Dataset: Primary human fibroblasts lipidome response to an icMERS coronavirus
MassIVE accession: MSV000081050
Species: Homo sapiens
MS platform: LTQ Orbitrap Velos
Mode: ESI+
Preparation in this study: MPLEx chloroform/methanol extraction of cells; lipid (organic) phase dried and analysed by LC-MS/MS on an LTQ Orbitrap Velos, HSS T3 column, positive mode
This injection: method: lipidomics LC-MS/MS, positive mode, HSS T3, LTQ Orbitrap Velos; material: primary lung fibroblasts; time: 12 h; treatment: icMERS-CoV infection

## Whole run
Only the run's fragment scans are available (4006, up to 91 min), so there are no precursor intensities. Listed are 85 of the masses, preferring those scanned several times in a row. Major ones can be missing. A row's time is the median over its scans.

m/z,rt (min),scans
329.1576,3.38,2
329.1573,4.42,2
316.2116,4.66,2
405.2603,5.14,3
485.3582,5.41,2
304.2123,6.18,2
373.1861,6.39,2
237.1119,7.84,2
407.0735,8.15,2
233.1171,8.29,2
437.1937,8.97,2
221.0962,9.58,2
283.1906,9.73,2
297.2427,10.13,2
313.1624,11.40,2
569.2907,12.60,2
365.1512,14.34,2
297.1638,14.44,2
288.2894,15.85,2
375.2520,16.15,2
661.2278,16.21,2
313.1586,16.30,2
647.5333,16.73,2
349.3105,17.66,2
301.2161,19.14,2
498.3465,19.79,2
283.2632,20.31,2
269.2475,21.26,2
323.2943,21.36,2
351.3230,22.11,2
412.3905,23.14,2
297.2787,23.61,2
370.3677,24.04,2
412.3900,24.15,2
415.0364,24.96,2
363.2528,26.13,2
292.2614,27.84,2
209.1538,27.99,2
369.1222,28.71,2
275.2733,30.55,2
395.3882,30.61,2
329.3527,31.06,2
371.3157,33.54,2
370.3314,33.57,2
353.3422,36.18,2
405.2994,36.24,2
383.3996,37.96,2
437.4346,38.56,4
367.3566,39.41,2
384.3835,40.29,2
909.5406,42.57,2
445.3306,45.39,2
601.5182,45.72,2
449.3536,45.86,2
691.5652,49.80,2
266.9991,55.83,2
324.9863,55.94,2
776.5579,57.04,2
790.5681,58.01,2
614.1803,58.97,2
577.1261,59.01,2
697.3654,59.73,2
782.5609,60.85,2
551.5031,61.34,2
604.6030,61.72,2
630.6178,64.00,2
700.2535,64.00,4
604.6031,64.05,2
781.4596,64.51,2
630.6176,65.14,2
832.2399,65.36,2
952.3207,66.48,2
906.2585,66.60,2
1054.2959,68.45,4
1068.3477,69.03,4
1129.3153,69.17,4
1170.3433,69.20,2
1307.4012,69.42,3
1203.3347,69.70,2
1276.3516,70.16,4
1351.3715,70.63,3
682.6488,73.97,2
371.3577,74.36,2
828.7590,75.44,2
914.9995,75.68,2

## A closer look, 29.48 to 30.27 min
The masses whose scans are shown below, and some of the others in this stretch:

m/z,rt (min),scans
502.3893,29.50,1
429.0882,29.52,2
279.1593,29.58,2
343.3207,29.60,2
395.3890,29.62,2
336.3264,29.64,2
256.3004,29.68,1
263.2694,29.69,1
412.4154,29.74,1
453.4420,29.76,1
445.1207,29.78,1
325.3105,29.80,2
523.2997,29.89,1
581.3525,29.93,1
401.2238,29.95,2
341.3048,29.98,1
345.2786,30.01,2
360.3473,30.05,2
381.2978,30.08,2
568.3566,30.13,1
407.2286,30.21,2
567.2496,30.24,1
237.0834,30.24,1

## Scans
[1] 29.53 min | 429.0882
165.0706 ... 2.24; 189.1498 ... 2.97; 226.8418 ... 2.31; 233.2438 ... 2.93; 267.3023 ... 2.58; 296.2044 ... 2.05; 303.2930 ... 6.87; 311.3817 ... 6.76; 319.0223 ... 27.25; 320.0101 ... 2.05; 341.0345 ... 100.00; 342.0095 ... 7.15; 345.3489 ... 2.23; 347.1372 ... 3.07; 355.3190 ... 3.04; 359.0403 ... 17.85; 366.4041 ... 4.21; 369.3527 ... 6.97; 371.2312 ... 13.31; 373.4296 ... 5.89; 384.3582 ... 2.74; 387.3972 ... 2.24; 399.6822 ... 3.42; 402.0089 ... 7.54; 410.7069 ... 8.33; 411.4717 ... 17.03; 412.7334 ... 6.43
Likely siloxane background ion. This scan alone may not settle the call. Estimated probability 0.93.

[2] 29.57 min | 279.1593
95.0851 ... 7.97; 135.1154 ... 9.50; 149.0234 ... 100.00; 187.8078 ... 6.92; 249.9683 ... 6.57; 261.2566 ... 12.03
C16H23O4+; most likely C16H22O4 as [M+H]+. No structure assigned. Estimated probability 0.96.
Fragment ions: 149.0234: C8H5O3+; 95.0851: C7H11+

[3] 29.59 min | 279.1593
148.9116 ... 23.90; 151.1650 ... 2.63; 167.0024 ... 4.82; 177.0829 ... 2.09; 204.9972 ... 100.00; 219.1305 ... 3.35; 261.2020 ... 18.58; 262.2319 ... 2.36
Composition C16H23O4+; not identified further. This scan alone may not settle the call. Some main peaks are unassigned, so the spectrum may be mixed.

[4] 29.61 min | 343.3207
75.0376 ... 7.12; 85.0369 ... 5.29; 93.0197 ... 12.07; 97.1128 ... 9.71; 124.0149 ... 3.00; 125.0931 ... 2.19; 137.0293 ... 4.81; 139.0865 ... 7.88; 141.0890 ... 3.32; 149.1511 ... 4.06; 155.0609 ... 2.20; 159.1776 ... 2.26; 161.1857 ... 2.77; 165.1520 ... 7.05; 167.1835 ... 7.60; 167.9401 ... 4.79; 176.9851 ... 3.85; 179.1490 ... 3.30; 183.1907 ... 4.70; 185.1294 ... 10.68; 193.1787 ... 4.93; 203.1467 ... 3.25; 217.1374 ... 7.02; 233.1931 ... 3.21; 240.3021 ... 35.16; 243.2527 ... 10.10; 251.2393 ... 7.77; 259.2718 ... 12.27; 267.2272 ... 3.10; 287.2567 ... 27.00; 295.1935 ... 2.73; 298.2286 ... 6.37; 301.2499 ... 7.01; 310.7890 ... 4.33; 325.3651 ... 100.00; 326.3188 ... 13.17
Best ion formula, uncertain: C21H43O3+. Some main peaks are unassigned, so the spectrum may be mixed.

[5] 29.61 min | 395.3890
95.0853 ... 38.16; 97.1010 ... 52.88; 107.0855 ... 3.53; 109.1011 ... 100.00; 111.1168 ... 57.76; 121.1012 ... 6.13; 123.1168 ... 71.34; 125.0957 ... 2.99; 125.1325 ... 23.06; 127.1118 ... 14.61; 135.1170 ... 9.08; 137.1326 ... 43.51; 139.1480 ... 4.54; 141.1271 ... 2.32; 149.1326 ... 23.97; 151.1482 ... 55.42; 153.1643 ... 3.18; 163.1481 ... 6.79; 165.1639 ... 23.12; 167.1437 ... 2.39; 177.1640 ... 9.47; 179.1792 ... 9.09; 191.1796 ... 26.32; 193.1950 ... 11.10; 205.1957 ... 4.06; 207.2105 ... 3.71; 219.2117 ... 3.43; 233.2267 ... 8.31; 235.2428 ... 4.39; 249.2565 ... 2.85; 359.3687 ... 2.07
C26H51O2+; most likely C26H50O2 as [M+H]+. No structure assigned. Estimated probability 0.80.
Fragment ions: 235.2428: C17H31+; 205.1957: C15H25+; 193.1950: C14H25+; 191.1796: C14H23+; 179.1792: C13H23+; 177.1640: C13H21+; 165.1639: C12H21+; 163.1481: C12H19+; 151.1482: C11H19+; 149.1326: C11H17+; 139.1480: C10H19+; 137.1326: C10H17+; 135.1170: C10H15+; 127.1118: C8H15O+; 125.1325: C9H17+; 123.1168: C9H15+; 121.1012: C9H13+; 111.1168: C8H15+; 109.1011: C8H13+; 97.1010: C7H13+; 95.0853: C7H11+

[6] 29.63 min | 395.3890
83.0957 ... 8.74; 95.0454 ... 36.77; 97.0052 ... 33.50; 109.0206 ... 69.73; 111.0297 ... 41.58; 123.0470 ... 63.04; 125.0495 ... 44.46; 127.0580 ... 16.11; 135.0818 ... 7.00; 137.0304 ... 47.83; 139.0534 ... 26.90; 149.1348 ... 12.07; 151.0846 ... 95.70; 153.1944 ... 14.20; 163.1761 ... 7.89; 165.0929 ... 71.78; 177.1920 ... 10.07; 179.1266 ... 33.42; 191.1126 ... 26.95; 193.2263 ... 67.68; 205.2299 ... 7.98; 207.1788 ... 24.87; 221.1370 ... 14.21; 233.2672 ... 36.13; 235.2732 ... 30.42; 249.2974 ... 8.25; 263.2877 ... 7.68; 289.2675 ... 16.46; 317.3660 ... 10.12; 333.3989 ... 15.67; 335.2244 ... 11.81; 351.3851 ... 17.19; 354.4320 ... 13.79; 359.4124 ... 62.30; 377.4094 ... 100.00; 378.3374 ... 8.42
Composition C26H51O2+; not identified further. This scan alone may not settle the call. Some main peaks are unassigned, so the spectrum may be mixed.

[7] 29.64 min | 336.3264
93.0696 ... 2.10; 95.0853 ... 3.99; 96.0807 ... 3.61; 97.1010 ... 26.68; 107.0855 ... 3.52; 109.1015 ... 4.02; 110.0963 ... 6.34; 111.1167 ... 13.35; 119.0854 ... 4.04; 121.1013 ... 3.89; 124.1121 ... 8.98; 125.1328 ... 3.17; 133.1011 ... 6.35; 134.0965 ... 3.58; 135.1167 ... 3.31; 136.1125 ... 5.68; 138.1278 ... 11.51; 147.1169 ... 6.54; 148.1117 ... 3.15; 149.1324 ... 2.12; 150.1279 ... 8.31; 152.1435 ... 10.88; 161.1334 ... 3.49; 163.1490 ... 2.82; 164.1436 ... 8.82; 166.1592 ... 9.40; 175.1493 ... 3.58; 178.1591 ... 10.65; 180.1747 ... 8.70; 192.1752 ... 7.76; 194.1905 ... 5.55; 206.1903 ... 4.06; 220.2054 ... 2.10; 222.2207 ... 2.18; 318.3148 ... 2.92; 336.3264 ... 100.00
C22H42NO+; most likely C22H41NO as [M+H]+. No structure assigned. Estimated probability 0.81.
Fragment ions: 336.3264: C22H42NO+ precursor; 318.3148: C22H40N+ (H2O lost); 222.2207: C15H28N+; 220.2054: C15H26N+; 206.1903: C14H24N+; 194.1905: C13H24N+; 192.1752: C13H22N+; 180.1747: C12H22N+; 178.1591: C12H20N+; 166.1592: C11H20N+; 164.1436: C11H18N+; 163.1490: C12H19+; 161.1334: C12H17+; 152.1435: C10H18N+; 150.1279: C10H16N+; 149.1324: C11H17+; 148.1117: C10H14N+; 147.1169: C11H15+; 138.1278: C9H16N+; 136.1125: C9H14N+; 135.1167: C10H15+; 134.0965: C9H12N+; 133.1011: C10H13+; 125.1328: C9H17+; 124.1121: C8H14N+; 121.1013: C9H13+; 119.0854: C9H11+; 111.1167: C8H15+; 110.0963: C7H12N+; 109.1015: C8H13+; 107.0855: C8H11+; 97.1010: C7H13+; 96.0807: C6H10N+; 95.0853: C7H11+; 93.0696: C7H9+

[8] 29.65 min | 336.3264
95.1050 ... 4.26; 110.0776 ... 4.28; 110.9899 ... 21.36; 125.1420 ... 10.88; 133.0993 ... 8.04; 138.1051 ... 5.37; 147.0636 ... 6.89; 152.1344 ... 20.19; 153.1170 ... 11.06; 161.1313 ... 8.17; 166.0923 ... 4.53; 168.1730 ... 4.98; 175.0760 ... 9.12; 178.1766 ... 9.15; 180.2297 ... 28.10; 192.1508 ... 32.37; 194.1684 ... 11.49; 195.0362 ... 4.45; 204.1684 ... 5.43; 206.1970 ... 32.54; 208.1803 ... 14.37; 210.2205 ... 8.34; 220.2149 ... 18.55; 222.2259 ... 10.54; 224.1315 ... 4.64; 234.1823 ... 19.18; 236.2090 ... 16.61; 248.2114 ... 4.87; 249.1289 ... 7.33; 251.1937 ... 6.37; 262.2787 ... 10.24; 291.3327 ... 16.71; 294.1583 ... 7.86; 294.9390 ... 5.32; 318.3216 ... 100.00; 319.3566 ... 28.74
Composition C22H42NO+; not identified further. This scan alone may not settle the call. Some main peaks are unassigned, so the spectrum may be mixed.

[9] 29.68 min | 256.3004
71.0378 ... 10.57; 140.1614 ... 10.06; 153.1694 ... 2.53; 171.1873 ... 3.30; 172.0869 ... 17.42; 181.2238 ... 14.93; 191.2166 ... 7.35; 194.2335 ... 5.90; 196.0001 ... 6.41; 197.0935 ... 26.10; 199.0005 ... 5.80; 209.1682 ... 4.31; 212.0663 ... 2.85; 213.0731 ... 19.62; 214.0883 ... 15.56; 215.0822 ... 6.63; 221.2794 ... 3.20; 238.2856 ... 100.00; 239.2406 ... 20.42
Best ion formula, uncertain: C17H38N+. This scan alone may not settle the call. Some main peaks are unassigned, so the spectrum may be mixed.

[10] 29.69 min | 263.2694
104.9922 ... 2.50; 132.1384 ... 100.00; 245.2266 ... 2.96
Best ion formula, uncertain: C14H35N2O2+. Estimated probability 0.74.
Fragment ions: 132.1384: C7H18NO+

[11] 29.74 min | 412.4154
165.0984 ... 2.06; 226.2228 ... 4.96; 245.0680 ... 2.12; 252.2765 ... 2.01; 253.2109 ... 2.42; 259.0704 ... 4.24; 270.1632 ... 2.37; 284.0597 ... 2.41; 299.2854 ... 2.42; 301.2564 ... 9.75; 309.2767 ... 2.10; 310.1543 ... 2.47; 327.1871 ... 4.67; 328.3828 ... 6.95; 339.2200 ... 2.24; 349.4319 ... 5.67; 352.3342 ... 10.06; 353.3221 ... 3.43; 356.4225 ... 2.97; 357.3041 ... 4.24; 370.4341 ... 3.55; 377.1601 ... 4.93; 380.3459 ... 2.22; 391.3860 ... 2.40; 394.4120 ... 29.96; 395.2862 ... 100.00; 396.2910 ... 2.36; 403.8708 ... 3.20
Best ion formula, uncertain: C26H54NO2+. This scan alone may not settle the call. Some main peaks are unassigned, so the spectrum may be mixed.

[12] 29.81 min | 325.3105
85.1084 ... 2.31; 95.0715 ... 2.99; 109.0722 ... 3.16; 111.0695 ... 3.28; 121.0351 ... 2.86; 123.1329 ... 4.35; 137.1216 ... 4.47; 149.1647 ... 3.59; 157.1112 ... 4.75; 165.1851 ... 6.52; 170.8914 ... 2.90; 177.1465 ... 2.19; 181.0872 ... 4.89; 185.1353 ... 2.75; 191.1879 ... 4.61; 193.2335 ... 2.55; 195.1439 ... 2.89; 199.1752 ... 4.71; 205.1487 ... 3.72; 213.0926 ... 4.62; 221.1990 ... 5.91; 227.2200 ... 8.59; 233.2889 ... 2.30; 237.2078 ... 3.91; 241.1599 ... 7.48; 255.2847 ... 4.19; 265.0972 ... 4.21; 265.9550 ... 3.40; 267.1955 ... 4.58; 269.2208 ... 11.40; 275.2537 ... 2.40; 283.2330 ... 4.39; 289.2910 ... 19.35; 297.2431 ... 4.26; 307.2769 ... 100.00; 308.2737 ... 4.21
Composition C21H41O2+; not identified further. This scan alone may not settle the call. Some main peaks are unassigned, so the spectrum may be mixed.

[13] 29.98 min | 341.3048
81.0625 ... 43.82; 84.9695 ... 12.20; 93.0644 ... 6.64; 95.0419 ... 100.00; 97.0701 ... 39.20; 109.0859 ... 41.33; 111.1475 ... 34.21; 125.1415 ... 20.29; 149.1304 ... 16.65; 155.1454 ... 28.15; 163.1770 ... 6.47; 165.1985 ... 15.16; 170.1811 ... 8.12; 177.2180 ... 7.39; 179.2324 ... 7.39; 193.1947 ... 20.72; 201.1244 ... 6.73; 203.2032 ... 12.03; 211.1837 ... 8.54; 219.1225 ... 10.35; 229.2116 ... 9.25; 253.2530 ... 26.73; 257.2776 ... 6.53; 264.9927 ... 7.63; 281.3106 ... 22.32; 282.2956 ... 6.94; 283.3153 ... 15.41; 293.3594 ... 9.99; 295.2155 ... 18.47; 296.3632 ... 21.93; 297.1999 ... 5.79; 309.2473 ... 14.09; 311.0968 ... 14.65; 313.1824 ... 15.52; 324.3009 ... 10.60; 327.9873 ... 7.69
Best ion formula, uncertain: C21H41O3+. Some main peaks are unassigned, so the spectrum may be mixed.

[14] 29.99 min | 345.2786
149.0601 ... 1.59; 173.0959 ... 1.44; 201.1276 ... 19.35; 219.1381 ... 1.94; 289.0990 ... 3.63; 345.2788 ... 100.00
Composition C23H37O2+; not identified further. Estimated probability 0.97.
Fragment ions: 345.2788: C23H37O2+ precursor; 219.1381: C14H19O2+; 201.1276: C14H17O+; 173.0959: C12H13O+; 149.0601: C9H9O2+

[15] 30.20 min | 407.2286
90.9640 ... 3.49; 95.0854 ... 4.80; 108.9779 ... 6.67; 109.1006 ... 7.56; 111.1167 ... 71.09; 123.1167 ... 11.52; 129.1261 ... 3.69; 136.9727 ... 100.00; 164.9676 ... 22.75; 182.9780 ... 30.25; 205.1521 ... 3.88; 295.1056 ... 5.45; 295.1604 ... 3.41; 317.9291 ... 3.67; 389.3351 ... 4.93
C20H39O4S2+; most likely C20H38O4S2 as [M+H]+. No structure assigned. Estimated probability 0.95.
Fragment ions: 182.9780: C4H7O4S2+; 164.9676: C4H5O3S2+; 136.9727: C3H5O2S2+; 123.1167: C9H15+; 111.1167: C8H15+; 109.1006: C8H13+; 108.9779: C2H5OS2+; 95.0854: C7H11+
Chance of each structure for C20H38O4S2 [M+H]+: CCCCC(CC)COC(=O)CSSCC(=O)OCC(CC)CCCC 0.26; CC(C)CCCCCOC(=O)CSSCC(=O)OCCCCCC(C)C 0.12; octyl 2-[(2-octoxy-2-oxoethyl)disulfanyl]acetate, CCCCCCCCOC(=O)CSSCC(=O)OCCCCCCCC 0.06; something else 0.56

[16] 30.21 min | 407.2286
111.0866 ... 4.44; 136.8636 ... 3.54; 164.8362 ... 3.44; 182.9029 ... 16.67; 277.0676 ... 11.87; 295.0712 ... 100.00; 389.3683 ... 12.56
Composition C20H39O4S2+; not identified further. This scan alone may not settle the call. Some main peaks are unassigned, so the spectrum may be mixed.

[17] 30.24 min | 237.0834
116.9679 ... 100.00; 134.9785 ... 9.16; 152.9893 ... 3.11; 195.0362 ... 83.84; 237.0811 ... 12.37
Likely inorganic or metal-containing ion. Estimated probability 0.93.

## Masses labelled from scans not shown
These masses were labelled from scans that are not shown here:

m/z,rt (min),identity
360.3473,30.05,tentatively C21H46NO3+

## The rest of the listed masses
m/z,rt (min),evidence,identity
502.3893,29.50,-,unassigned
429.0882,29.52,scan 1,probably a siloxane background ion
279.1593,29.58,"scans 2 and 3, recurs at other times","probably C16H22O4 [M+H]+ (perhaps background, or a peak's tail)"
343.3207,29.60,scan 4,tentatively C21H43O3+ (the spectrum may be mixed)
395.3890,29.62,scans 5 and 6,probably C26H50O2 [M+H]+
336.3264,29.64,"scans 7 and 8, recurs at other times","probably C22H41NO [M+H]+ (perhaps background, or a peak's tail)"
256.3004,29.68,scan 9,tentatively C17H38N+ (the spectrum may be mixed)
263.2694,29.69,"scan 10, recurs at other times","tentatively C14H35N2O2+ (perhaps background, or a peak's tail)"
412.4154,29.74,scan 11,tentatively C26H54NO2+ (the spectrum may be mixed)
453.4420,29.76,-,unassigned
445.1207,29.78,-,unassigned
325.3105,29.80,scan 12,probably C21H41O2+ (the spectrum may be mixed)
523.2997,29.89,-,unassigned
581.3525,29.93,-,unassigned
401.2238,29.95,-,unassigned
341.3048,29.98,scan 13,tentatively C21H41O3+ (the spectrum may be mixed)
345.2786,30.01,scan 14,C23H37O2+
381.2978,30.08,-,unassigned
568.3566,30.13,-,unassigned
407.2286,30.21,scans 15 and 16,probably C20H38O4S2 [M+H]+
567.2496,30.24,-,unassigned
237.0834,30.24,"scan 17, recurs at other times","probably an inorganic or metal-containing ion (perhaps background, or a peak's tail)"